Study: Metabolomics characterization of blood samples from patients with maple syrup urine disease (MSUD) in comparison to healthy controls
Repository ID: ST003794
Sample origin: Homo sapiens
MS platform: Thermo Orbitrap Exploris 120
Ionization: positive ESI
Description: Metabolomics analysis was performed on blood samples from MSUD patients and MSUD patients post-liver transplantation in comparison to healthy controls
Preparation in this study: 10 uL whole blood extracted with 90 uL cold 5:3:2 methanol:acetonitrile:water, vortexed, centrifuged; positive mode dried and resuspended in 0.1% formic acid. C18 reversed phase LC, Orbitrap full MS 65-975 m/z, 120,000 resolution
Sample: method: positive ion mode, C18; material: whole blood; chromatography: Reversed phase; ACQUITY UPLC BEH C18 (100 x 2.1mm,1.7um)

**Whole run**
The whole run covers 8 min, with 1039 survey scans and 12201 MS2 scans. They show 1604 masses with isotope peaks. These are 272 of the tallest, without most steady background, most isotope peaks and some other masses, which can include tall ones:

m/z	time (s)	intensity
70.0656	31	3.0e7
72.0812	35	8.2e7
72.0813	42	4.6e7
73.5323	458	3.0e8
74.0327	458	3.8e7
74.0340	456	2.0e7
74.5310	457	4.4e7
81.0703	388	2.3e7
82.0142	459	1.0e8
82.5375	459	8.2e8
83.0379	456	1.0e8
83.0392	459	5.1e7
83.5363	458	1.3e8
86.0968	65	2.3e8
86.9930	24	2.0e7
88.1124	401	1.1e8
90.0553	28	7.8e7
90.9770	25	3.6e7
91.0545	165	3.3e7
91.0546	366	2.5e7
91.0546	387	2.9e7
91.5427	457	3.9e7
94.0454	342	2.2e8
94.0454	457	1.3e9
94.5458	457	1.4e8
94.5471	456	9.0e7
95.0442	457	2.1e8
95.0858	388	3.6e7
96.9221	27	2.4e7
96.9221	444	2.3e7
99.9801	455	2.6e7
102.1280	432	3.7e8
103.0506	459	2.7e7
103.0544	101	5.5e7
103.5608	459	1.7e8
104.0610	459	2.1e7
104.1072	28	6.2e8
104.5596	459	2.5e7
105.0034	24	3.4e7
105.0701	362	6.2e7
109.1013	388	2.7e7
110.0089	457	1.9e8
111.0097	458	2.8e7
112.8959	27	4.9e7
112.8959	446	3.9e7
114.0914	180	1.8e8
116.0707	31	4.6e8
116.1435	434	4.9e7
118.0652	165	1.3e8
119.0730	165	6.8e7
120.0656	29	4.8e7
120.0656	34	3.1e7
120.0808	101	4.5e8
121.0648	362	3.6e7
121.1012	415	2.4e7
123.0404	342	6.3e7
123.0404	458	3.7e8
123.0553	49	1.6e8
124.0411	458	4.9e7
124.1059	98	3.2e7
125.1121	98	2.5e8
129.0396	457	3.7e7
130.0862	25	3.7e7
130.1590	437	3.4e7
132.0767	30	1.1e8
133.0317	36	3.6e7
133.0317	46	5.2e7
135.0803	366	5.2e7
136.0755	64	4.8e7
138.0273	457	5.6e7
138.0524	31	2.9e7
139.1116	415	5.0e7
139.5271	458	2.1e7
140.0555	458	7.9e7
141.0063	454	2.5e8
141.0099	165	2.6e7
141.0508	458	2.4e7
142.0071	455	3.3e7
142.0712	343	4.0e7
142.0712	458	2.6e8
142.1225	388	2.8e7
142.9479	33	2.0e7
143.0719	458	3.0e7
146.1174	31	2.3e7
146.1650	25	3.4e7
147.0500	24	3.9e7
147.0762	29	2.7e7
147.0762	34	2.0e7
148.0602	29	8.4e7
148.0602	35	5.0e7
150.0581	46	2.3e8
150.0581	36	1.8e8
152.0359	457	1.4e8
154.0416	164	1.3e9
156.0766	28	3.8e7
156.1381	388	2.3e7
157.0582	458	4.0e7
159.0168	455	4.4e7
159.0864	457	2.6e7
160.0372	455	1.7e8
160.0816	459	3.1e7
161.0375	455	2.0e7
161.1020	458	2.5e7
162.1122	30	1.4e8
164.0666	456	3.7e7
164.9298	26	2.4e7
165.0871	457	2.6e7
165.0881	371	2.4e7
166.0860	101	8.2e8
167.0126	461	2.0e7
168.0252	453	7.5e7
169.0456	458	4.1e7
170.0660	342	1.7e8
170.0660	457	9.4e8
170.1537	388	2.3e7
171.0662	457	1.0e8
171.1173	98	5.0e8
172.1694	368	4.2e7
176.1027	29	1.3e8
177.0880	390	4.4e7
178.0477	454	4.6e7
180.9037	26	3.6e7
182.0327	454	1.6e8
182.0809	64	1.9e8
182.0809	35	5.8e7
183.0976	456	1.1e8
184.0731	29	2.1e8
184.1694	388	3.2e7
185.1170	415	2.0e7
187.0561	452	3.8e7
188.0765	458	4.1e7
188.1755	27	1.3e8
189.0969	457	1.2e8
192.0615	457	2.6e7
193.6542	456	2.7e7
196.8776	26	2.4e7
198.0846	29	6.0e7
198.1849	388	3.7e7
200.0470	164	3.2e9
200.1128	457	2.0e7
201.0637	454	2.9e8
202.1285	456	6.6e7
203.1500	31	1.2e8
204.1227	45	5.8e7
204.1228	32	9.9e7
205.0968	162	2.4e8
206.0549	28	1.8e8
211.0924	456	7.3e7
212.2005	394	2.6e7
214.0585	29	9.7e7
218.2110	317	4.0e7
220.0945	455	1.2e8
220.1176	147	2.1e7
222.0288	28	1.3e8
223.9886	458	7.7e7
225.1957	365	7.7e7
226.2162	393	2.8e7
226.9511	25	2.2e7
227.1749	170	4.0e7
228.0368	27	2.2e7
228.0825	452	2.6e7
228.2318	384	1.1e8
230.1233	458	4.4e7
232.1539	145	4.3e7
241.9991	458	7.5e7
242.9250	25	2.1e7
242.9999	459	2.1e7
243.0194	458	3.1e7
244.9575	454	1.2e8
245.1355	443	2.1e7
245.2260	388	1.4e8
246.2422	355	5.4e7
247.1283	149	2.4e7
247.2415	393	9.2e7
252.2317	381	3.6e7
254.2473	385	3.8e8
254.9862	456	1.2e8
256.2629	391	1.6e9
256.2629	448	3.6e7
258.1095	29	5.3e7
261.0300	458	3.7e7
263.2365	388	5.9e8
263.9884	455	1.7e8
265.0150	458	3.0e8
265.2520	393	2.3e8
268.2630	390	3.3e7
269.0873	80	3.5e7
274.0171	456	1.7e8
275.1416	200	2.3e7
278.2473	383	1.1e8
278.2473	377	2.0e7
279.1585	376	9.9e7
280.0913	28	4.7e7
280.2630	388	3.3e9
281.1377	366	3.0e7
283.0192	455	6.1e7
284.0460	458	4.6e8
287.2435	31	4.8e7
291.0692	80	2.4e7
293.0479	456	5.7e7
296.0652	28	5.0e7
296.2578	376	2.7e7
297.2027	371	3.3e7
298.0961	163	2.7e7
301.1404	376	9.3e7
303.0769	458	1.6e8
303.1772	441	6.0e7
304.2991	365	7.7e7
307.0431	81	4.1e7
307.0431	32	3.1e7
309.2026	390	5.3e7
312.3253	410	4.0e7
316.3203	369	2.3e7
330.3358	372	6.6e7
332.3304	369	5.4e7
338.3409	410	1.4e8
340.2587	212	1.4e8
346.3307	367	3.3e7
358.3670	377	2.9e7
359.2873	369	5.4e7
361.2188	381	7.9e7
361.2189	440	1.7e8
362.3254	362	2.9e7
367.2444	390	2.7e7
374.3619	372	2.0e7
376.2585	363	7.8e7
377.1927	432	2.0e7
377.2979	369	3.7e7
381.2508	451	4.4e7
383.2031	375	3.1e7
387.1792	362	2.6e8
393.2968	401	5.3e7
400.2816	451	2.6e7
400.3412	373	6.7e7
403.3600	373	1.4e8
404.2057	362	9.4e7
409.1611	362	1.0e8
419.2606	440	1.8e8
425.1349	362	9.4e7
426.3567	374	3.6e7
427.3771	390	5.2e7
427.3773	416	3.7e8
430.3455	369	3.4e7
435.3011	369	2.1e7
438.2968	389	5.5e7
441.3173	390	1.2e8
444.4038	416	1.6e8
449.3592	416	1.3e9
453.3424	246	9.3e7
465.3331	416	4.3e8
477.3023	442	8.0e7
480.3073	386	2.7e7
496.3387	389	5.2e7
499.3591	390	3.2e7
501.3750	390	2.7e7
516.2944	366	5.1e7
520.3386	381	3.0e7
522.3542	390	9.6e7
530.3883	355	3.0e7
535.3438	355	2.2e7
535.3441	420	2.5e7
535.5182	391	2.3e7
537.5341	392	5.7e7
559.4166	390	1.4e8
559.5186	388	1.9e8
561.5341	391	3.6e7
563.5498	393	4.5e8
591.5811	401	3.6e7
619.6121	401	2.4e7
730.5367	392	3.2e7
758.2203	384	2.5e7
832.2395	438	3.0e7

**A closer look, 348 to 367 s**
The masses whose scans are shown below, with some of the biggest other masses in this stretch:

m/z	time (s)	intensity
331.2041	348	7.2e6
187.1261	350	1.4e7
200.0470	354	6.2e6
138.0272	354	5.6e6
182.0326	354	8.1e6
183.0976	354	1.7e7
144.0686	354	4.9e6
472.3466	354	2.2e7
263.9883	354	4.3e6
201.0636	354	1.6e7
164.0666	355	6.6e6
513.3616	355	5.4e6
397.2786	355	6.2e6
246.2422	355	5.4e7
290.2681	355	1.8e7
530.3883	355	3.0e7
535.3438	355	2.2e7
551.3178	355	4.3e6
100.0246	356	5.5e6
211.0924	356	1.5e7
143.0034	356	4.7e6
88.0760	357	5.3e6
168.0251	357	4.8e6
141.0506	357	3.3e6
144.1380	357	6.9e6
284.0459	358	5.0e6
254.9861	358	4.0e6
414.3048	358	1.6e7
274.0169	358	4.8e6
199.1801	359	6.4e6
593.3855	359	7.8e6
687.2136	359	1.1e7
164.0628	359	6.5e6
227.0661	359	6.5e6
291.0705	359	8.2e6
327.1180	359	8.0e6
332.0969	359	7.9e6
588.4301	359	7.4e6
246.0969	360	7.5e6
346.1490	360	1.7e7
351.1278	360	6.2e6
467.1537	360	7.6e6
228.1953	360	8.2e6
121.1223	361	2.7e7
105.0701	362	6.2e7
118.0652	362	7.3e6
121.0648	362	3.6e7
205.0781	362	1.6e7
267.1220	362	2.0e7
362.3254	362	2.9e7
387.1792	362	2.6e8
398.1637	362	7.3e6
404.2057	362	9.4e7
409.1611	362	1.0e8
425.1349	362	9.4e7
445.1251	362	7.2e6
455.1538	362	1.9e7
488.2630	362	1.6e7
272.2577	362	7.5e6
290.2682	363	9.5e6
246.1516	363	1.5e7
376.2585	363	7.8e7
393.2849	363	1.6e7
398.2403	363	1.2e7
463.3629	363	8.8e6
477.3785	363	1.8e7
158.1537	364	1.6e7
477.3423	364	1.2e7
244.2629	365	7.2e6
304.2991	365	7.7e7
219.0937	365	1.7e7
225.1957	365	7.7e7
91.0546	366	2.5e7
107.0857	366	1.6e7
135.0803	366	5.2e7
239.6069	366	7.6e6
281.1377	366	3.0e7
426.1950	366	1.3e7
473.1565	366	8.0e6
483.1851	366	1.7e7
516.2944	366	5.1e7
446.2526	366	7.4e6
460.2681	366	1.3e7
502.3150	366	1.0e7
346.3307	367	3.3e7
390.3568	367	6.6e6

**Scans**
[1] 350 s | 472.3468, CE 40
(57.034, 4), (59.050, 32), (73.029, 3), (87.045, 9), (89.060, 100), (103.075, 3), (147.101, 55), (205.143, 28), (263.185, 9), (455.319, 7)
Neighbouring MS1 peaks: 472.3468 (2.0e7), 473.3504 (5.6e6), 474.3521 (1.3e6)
Likely formula C22H46O9 ([M+NH4]+, ion C22H50NO9+). Likely class: Organooxygen compounds.
Annotated peaks: m/z 57.034 C3H5O+; m/z 59.050 C3H7O+; m/z 87.045 C4H7O2+; m/z 89.060 C4H9O2+; m/z 147.101 C7H15O3+; m/z 205.143 C10H21O4+

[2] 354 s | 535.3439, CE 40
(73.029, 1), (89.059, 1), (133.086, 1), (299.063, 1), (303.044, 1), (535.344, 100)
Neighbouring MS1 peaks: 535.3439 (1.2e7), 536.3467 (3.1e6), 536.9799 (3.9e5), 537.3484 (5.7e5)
Likely formula C25H52O10 ([M+Na]+, ion C25H52NaO10+). Another ion of the same compound would help confirm this.
Annotated peaks: m/z 73.029 C3H5O2+; m/z 89.059 C4H9O2+; m/z 133.086 C6H13O3+; m/z 535.344 C25H52NaO10+ (precursor)

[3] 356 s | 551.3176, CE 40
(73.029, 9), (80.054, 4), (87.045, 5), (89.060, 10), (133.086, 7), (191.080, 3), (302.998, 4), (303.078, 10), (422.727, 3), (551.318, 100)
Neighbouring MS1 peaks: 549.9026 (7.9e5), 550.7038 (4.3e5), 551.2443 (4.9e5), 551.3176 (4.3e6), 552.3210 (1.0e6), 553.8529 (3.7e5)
Appears at about the same time as scan 2, and the two masses fit one molecule, C25H52O10, as [M+Na]+ there and [M+K]+ here. So this ion is probably C25H52KO10+.
Annotated peaks: m/z 73.029 C3H5O2+; m/z 87.045 C4H7O2+; m/z 89.060 C4H9O2+; m/z 133.086 C6H13O3+; m/z 551.318 C25H52KO10+ (precursor)

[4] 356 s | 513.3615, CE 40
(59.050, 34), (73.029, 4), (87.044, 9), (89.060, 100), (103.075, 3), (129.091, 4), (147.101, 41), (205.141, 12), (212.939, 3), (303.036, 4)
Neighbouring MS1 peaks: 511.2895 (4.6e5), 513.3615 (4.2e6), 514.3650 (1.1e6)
Elutes with scan 2, and together they fit one molecule, C25H52O10, as [M+Na]+ there and [M+H]+ here. That would make the ion C25H53O10+.
Annotated peaks: m/z 59.050 C3H7O+; m/z 87.044 C4H7O2+; m/z 89.060 C4H9O2+; m/z 147.101 C7H15O3+

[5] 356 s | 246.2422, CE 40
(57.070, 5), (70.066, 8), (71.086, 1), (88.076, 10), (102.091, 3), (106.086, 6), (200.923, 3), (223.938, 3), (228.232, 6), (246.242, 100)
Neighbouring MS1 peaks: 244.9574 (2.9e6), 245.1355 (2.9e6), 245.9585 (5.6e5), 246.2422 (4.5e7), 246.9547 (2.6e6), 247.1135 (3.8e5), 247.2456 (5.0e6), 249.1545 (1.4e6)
The ion is C14H32NO2+.
Annotated peaks: m/z 57.070 C4H9+; m/z 71.086 C5H11+; m/z 228.232 C14H30NO+; m/z 246.242 C14H32NO2+ (precursor)

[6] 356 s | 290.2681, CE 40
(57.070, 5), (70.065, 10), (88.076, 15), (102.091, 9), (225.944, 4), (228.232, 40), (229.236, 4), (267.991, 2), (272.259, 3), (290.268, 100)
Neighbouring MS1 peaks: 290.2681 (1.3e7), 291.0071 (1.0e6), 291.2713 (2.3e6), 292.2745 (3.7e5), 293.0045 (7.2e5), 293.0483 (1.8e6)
The ion is C16H36NO3+.
Annotated peaks: m/z 57.070 C4H9+; m/z 70.065 C4H8N+; m/z 88.076 C4H10NO+; m/z 102.091 C5H12NO+; m/z 228.232 C14H30NO+; m/z 272.259 C16H34NO2+; m/z 290.268 C16H36NO3+ (precursor)

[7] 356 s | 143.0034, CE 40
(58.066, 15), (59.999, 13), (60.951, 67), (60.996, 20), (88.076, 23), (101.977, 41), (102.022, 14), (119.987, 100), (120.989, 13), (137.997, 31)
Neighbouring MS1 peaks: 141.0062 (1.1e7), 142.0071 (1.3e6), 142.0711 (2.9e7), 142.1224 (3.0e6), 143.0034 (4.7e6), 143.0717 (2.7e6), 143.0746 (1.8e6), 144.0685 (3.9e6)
Unknown. The spectrum may be mixed.

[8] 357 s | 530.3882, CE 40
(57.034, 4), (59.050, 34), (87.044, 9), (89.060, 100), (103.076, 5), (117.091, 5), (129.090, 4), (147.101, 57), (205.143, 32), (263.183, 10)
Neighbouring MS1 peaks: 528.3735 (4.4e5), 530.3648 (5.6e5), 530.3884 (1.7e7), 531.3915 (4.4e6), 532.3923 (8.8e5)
Appears at about the same time as scan 2, and together they fit one molecule, C25H52O10, as [M+Na]+ there and [M+NH4]+ here. The ion is then C25H56NO10+.
Ranked candidates for C25H52O10 [M+NH4]+: CC(CO)OCC(C)OCC(C)OCC(C)OCC(C)OCC(C)OCC(C)OCCOCCO (in silico): 0.08; COCC(O)COC(C)COC(C)COC(C)COC(C)COC(C)COC(C)COC(C)CO: 0.03; none of these: 0.89
Annotated peaks: m/z 57.034 C3H5O+; m/z 59.050 C3H7O+; m/z 87.044 C4H7O2+; m/z 89.060 C4H9O2+; m/z 103.076 C5H11O2+; m/z 117.091 C6H13O2+; m/z 147.101 C7H15O3+; m/z 205.143 C10H21O4+

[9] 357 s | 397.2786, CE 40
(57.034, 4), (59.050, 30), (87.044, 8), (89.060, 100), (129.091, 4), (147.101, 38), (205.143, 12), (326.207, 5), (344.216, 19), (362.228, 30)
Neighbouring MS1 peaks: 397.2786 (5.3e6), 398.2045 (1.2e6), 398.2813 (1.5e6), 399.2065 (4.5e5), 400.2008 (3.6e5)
Best ion formula, uncertain: C19H41O8+.
Ranked candidates for C19H40O8 [M+H]+: COCC(O)COC(C)COC(C)COC(C)COC(C)COC(C)CO: 0.11; CC(CO)OCC(C)OCC(C)OCC(C)OCC(C)OCCOCCO (in silico): 0.06; none of these: 0.83
Annotated peaks: m/z 57.034 C3H5O+; m/z 59.050 C3H7O+; m/z 87.044 C4H7O2+; m/z 89.060 C4H9O2+; m/z 147.101 C7H15O3+; m/z 205.143 C10H21O4+

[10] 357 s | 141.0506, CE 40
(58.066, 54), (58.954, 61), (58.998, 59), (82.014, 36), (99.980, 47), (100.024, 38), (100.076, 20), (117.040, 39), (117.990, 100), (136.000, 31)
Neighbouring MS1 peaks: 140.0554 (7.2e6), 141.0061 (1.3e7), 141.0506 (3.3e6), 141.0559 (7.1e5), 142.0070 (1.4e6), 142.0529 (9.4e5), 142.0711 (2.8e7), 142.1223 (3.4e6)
Reads as magnesium adduct ion (MgC4H9N2O2+). The spectrum may be mixed.

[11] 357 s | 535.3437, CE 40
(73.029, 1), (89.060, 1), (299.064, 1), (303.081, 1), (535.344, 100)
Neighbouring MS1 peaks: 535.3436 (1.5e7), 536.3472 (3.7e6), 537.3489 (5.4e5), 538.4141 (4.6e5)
The ion is C25H52NaO10+. Another ion of the same compound would help confirm this.

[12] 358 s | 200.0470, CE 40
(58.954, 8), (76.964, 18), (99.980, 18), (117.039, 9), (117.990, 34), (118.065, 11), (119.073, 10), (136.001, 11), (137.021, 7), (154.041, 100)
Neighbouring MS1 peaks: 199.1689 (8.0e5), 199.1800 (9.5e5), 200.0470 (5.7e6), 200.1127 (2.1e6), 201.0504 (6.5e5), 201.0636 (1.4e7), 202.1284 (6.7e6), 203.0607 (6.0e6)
[M+H]+ of C9H10ClNO2; best candidate, uncertain: Fenclonine, NC(Cc1ccc(Cl)cc1)C(=O)O.
Ranked candidates for C9H10ClNO2 [M+H]+: Fenclonine, NC(Cc1ccc(Cl)cc1)C(=O)O: 0.53; 2-Chloro-phenylalanine, NC(Cc1ccccc1Cl)C(=O)O: 0.07; 3-chloro-phenylalanine, NC(Cc1cccc(Cl)c1)C(=O)O: 0.05; none of these: 0.35
Annotated peaks: m/z 118.065 C8H8N+; m/z 119.073 C8H9N+•; m/z 154.041 C8H9ClN+

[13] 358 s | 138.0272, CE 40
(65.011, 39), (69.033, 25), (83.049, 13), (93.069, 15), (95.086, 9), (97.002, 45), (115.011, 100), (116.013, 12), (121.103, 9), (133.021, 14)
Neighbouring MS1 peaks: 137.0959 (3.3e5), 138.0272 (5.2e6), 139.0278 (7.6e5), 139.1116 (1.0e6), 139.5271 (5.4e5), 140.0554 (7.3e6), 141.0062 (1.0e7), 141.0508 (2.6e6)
Reads as magnesium adduct ion (MgC4H6N2O2+).

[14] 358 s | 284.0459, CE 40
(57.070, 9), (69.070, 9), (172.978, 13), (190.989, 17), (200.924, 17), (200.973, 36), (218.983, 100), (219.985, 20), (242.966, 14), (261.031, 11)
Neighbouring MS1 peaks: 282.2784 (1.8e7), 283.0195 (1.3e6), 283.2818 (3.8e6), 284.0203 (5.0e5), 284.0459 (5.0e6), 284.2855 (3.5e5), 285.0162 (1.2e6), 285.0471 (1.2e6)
Reads as inorganic or metal-containing ion.

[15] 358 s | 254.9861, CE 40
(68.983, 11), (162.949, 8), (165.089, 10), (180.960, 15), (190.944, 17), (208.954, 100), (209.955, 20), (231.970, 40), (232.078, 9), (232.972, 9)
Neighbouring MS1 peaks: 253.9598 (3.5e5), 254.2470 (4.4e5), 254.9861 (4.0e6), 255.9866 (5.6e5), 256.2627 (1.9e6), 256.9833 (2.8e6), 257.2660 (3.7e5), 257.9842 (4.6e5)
Reads as inorganic or metal-containing ion.

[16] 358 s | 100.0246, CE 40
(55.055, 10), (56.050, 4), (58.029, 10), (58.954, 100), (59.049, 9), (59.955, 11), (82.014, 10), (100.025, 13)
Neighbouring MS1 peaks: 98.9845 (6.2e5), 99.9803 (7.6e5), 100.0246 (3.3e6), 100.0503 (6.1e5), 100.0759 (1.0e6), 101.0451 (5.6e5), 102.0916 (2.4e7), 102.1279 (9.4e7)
Mass differences fit H2O to 82.014.

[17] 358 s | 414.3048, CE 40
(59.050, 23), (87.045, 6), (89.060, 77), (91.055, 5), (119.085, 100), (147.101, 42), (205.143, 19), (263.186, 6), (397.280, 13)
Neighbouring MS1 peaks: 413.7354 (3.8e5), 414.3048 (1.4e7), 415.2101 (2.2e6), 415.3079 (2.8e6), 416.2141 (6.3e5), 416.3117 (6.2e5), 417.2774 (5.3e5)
Likely formula C19H40O8 ([M+NH4]+, ion C19H44NO8+).
Annotated peaks: m/z 59.050 C3H7O+; m/z 87.045 C4H7O2+; m/z 89.060 C4H9O2+; m/z 91.055 C7H7+; m/z 119.085 C9H11+; m/z 147.101 C7H15O3+; m/z 205.143 C10H21O4+; m/z 397.280 C19H41O8+

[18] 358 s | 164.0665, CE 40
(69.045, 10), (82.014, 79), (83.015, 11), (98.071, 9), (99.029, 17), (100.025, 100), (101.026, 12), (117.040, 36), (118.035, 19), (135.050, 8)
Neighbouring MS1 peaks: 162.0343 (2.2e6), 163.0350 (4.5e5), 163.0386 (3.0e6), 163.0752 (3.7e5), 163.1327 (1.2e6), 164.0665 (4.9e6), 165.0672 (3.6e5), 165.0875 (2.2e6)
Reads as magnesium adduct ion (MgC6H10N3O+).

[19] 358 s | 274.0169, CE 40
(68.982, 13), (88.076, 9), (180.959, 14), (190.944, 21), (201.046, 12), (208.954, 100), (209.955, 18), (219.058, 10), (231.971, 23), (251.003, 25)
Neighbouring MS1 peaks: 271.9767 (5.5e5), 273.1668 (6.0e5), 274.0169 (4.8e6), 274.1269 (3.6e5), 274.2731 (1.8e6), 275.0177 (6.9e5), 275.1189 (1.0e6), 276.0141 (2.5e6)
Reads as inorganic or metal-containing ion.

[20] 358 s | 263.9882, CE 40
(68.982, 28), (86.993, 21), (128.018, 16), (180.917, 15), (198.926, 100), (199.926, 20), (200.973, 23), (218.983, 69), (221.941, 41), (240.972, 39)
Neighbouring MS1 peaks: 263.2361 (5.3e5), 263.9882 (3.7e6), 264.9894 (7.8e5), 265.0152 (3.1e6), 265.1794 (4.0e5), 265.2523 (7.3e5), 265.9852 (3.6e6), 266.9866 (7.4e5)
Reads as inorganic or metal-containing ion.

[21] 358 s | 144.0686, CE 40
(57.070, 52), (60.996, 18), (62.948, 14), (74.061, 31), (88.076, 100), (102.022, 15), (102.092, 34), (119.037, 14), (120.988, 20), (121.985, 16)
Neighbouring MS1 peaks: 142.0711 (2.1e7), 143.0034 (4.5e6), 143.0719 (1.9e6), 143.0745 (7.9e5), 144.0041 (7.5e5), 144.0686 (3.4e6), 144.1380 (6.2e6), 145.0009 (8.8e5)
No annotation. The spectrum may be mixed.

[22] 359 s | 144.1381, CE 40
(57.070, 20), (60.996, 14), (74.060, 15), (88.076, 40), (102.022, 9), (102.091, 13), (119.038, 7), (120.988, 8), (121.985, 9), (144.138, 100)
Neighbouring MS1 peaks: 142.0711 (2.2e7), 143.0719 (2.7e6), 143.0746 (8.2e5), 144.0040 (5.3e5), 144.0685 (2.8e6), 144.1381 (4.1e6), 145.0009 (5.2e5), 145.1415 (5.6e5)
Likely formula C8H17NO ([M+H]+, ion C8H18NO+).
Ranked candidates for C8H17NO [M+H]+: Octanamide, CCCCCCCC(N)=O: 0.45; none of these: 0.55
Annotated peaks: m/z 57.070 C4H9+; m/z 74.060 C3H8NO+; m/z 88.076 C4H10NO+; m/z 102.091 C5H12NO+; m/z 144.138 C8H18NO+ (precursor)

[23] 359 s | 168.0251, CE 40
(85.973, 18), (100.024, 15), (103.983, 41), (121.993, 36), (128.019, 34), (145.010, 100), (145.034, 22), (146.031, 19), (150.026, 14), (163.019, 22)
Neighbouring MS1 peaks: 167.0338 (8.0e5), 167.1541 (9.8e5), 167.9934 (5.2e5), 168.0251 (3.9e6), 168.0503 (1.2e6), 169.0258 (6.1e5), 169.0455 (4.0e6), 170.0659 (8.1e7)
Reads as magnesium adduct ion (MgC4H6N3O3+).

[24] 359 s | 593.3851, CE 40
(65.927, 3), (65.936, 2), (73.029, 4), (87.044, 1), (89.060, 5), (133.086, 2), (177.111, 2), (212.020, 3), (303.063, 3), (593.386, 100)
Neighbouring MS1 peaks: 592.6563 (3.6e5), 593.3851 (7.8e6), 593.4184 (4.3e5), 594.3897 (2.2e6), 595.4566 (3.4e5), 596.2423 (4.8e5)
The ion is C28H58NaO11+. Another ion of the same compound would help confirm this.

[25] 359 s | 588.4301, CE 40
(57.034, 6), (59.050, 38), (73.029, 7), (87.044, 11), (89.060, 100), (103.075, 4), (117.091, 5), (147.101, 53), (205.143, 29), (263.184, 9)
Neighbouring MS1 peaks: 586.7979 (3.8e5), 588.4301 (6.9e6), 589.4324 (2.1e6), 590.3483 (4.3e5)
Likely formula C28H58O11 ([M+NH4]+, ion C28H62NO11+). Likely class: Organooxygen compounds.
Ranked candidates for C28H58O11 [M+NH4]+: CC(CO)OCC(C)OCC(C)OCC(C)OCC(C)OCC(C)OCC(C)OCC(C)OCCOCCO (in silico): 0.19; CC(O)COC(C)COC(C)COC(C)COC(C)COC(C)COC(C)COC(C)COCCOCCO (in silico): 0.03; none of these: 0.78
Annotated peaks: m/z 57.034 C3H5O+; m/z 59.050 C3H7O+; m/z 73.029 C3H5O2+; m/z 87.044 C4H7O2+; m/z 89.060 C4H9O2+; m/z 117.091 C6H13O2+; m/z 147.101 C7H15O3+; m/z 205.143 C10H21O4+

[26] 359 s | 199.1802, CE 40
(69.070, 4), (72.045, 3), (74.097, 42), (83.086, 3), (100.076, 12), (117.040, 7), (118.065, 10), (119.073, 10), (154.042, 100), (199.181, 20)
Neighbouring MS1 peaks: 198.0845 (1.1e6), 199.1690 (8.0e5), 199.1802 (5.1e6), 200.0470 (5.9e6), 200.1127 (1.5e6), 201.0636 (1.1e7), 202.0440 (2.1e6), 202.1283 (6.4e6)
Likely formula C11H22N2O ([M+H]+, ion C11H23N2O+). Much of the strong signal is not assigned to this ion.

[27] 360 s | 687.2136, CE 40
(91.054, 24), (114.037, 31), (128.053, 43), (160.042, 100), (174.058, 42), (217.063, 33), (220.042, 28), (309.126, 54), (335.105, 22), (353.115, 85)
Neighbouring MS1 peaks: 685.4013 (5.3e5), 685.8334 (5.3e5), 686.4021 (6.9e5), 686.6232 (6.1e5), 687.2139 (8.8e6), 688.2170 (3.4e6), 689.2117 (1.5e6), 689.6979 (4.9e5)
[M+H]+ of C32H38N4O9S2; a weak lead is CC1(C)SC(C(NC(=O)Cc2ccccc2)C(=O)N2C(C(NC(=O)Cc3ccccc3)C(=O)O)SC(C)(C)C2C(=O)O)NC1C(=O)O or something close to it.
Annotated peaks: m/z 91.054 C7H7+; m/z 114.037 C5H8NS+; m/z 128.053 C6H10NS+; m/z 160.042 C6H10NO2S+; m/z 174.058 C7H12NO2S+; m/z 309.126 C21H15N3+•; m/z 353.115 C20H21N2S2+

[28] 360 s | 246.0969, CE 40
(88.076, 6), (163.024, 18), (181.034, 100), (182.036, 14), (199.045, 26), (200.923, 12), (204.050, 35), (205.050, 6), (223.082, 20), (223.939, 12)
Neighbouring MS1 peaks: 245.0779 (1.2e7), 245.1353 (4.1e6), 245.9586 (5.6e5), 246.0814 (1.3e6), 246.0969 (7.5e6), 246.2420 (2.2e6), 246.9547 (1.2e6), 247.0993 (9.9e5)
Best ion formula, uncertain: C10H16NO6+. The call may need more than this one scan. Much of the strong signal is not assigned to this ion.

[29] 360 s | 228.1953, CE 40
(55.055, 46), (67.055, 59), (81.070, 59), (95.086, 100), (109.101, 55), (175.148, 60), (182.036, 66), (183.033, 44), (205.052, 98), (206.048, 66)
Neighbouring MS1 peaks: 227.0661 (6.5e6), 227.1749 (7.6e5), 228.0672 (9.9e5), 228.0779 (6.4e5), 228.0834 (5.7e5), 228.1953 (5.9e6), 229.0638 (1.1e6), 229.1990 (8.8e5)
The ion is C13H26NO2+.
Annotated peaks: m/z 55.055 C4H7+; m/z 67.055 C5H7+; m/z 81.070 C6H9+; m/z 95.086 C7H11+; m/z 109.101 C8H13+; m/z 175.148 C13H19+

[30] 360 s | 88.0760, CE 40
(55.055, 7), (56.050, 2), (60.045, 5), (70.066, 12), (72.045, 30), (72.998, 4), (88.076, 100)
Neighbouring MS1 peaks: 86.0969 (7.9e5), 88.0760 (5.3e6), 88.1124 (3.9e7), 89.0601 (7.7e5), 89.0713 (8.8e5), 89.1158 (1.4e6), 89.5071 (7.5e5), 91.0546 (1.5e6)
Likely formula C4H9NO ([M+H]+, ion C4H10NO+). The spectrum may be mixed.
Ranked candidates for C4H9NO [M+H]+: Dimethylacetamide, CC(=O)N(C)C: 0.34; Butyramide, CCCC(N)=O: 0.14; Isobutyramide, CC(C)C(N)=O: 0.11; 3-aminobut-3-en-1-ol, C=C(N)CCO: 0.04; 3-iminobutan-1-ol, CC(=N)CCO: 0.04; none of these: 0.33
Annotated peaks: m/z 56.050 C3H6N+; m/z 60.045 C2H6NO+; m/z 70.066 C4H8N+; m/z 72.045 C3H6NO+; m/z 88.076 C4H10NO+ (precursor)

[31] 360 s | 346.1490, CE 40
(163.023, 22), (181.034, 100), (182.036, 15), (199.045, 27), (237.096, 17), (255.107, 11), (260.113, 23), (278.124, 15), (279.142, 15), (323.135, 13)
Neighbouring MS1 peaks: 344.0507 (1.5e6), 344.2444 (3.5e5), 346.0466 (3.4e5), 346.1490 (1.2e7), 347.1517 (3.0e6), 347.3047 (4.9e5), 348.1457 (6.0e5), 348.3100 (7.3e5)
Tentative formulas, best first: C15H24NO8+, score 0.74. Top candidate: [M+NH4]+ of C15H20O8. Assuming C15H24NO8+: assigned ions: 278.124 C11H20NO7+, 260.113 C11H18NO6+, 255.107 C9H19O8+, 199.045 C5H11O8+, 181.034 C5H9O7+, 163.023 C5H7O6+.

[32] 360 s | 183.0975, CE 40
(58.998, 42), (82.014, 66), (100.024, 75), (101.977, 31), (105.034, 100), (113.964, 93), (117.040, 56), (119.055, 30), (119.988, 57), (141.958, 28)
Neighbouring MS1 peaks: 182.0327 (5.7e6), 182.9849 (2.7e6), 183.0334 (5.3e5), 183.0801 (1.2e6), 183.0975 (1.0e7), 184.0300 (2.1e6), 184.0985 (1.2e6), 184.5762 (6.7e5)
Unknown.

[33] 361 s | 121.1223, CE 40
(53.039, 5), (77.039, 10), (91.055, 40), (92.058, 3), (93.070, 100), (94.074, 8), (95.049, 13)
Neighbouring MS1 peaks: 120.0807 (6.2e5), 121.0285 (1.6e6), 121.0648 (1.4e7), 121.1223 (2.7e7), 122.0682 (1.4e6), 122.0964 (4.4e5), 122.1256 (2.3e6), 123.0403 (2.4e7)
Unassigned.

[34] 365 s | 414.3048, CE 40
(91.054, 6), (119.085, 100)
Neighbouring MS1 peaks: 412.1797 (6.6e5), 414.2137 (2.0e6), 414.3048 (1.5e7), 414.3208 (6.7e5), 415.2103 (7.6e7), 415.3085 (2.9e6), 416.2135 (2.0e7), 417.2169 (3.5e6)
The ion is C19H44NO8+. Another ion of the same compound would help confirm this.
Annotated peaks: m/z 91.054 C7H7+; m/z 119.085 C9H11+

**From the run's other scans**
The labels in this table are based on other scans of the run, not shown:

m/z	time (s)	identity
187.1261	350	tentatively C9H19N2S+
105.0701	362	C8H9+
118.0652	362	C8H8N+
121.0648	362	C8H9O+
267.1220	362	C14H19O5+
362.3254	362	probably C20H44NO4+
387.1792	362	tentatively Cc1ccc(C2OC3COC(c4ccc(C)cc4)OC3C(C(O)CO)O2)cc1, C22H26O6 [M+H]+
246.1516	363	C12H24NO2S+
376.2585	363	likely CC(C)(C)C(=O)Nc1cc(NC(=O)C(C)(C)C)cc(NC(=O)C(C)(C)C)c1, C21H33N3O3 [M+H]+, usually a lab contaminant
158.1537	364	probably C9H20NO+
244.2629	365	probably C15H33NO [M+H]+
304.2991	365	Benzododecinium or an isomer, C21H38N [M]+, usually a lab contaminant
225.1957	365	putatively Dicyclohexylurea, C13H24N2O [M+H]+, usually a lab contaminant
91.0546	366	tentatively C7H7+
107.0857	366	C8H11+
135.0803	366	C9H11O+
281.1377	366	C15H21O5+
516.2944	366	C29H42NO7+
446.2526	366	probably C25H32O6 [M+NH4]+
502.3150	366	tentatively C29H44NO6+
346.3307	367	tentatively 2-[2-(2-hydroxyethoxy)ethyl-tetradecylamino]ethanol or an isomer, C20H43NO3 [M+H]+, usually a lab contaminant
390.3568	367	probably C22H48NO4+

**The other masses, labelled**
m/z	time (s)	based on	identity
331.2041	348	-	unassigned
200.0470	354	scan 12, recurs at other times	tentatively Fenclonine, C9H10ClNO2 [M+H]+, often an added standard (perhaps background, or a peak's tail)
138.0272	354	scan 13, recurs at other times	probably a magnesium adduct ion (perhaps background, or a peak's tail)
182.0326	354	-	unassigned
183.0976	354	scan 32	unassigned
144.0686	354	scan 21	unassigned
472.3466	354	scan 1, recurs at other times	probably C22H46O9 [M+NH4]+ (perhaps background, or a peak's tail)
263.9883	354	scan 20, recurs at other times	probably an inorganic or metal-containing ion (perhaps background, or a peak's tail)
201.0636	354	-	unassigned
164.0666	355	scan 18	probably a magnesium adduct ion
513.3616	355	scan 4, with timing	probably [M+H]+ of the molecule that gives 530.3883 (C25H52O10)
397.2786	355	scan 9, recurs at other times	tentatively C19H41O8+ (perhaps background, or a peak's tail)
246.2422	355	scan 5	C14H32NO2+
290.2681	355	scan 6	C16H36NO3+
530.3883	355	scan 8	probably C25H52O10 [M+NH4]+
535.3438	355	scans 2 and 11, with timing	probably [M+Na]+ of the molecule that gives 530.3883 (C25H52O10)
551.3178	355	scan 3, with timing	probably [M+K]+ of the molecule that gives 530.3883 (C25H52O10)
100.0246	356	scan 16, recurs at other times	unassigned (perhaps background, or a peak's tail)
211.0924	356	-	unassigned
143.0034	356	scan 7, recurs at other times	unassigned (perhaps background, or a peak's tail)
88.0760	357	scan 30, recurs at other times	probably C4H9NO [M+H]+ (the spectrum may be mixed) (perhaps background, or a peak's tail)
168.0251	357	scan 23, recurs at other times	probably a magnesium adduct ion (perhaps background, or a peak's tail)
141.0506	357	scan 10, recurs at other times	probably a magnesium adduct ion (perhaps background, or a peak's tail)
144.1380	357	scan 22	probably C8H17NO [M+H]+
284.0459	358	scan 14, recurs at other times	probably an inorganic or metal-containing ion (perhaps background, or a peak's tail)
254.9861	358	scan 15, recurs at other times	probably an inorganic or metal-containing ion (perhaps background, or a peak's tail)
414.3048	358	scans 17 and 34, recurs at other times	probably C19H40O8 [M+NH4]+ (perhaps background, or a peak's tail)
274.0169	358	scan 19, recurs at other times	probably an inorganic or metal-containing ion (perhaps background, or a peak's tail)
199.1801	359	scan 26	probably C11H22N2O [M+H]+ (the spectrum may be mixed)
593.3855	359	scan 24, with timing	probably [M+Na]+ of the molecule that gives 588.4301 (C28H58O11)
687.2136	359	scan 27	tentatively CC1(C)SC(C(NC(=O)Cc2ccccc2)C(=O)N2C(C(NC(=O)Cc3ccccc3)C(=O)O)SC(C)(C)C2C(=O)O)NC1C(=O)O or an isomer, C32H38N4O9S2 [M+H]+
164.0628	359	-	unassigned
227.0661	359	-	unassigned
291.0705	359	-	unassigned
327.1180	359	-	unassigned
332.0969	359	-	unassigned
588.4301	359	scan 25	probably C28H58O11 [M+NH4]+
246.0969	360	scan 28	tentatively C10H16NO6+ (the spectrum may be mixed)
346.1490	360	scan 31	unassigned
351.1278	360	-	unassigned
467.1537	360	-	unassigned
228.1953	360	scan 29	C13H26NO2+
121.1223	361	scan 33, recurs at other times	unassigned (perhaps background, or a peak's tail)
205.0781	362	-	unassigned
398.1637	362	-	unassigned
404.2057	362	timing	probably [M+NH4]+ of the molecule that gives 387.1792 (C22H26O6)
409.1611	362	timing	probably [M+Na]+ of the molecule that gives 387.1792 (C22H26O6)
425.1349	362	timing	probably [M+K]+ of the molecule that gives 387.1792 (C22H26O6)
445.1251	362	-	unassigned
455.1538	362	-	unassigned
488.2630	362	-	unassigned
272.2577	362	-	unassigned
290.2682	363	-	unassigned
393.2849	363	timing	probably [M+NH4]+ of the molecule that gives 376.2585 (C21H33N3O3), usually a lab contaminant
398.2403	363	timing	probably [M+Na]+ of the molecule that gives 376.2585 (C21H33N3O3), usually a lab contaminant
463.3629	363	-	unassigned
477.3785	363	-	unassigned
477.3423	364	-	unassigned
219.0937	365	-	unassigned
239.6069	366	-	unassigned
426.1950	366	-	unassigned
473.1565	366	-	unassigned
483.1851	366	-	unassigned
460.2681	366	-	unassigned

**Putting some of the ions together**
- At 355 s, 4 masses probably come from one molecule, C25H52O10: 530.3883 [M+NH4]+, 513.3616 [M+H]+, 535.3438 [M+Na]+ and 551.3178 [M+K]+.
- At 359 s, 2 masses probably come from one molecule, C28H58O11: 588.4301 [M+NH4]+ and 593.3855 [M+Na]+.
- At 362 s, 4 masses probably come from one molecule, tentatively Cc1ccc(C2OC3COC(c4ccc(C)cc4)OC3C(C(O)CO)O2)cc1 (C22H26O6): 387.1792 [M+H]+, 409.1611 [M+Na]+, 404.2057 [M+NH4]+ and 425.1349 [M+K]+.
- At 363 s, 3 masses probably come from one molecule, likely CC(C)(C)C(=O)Nc1cc(NC(=O)C(C)(C)C)cc(NC(=O)C(C)(C)C)c1 (C21H33N3O3), usually a lab contaminant: 376.2585 [M+H]+, 398.2403 [M+Na]+ and 393.2849 [M+NH4]+.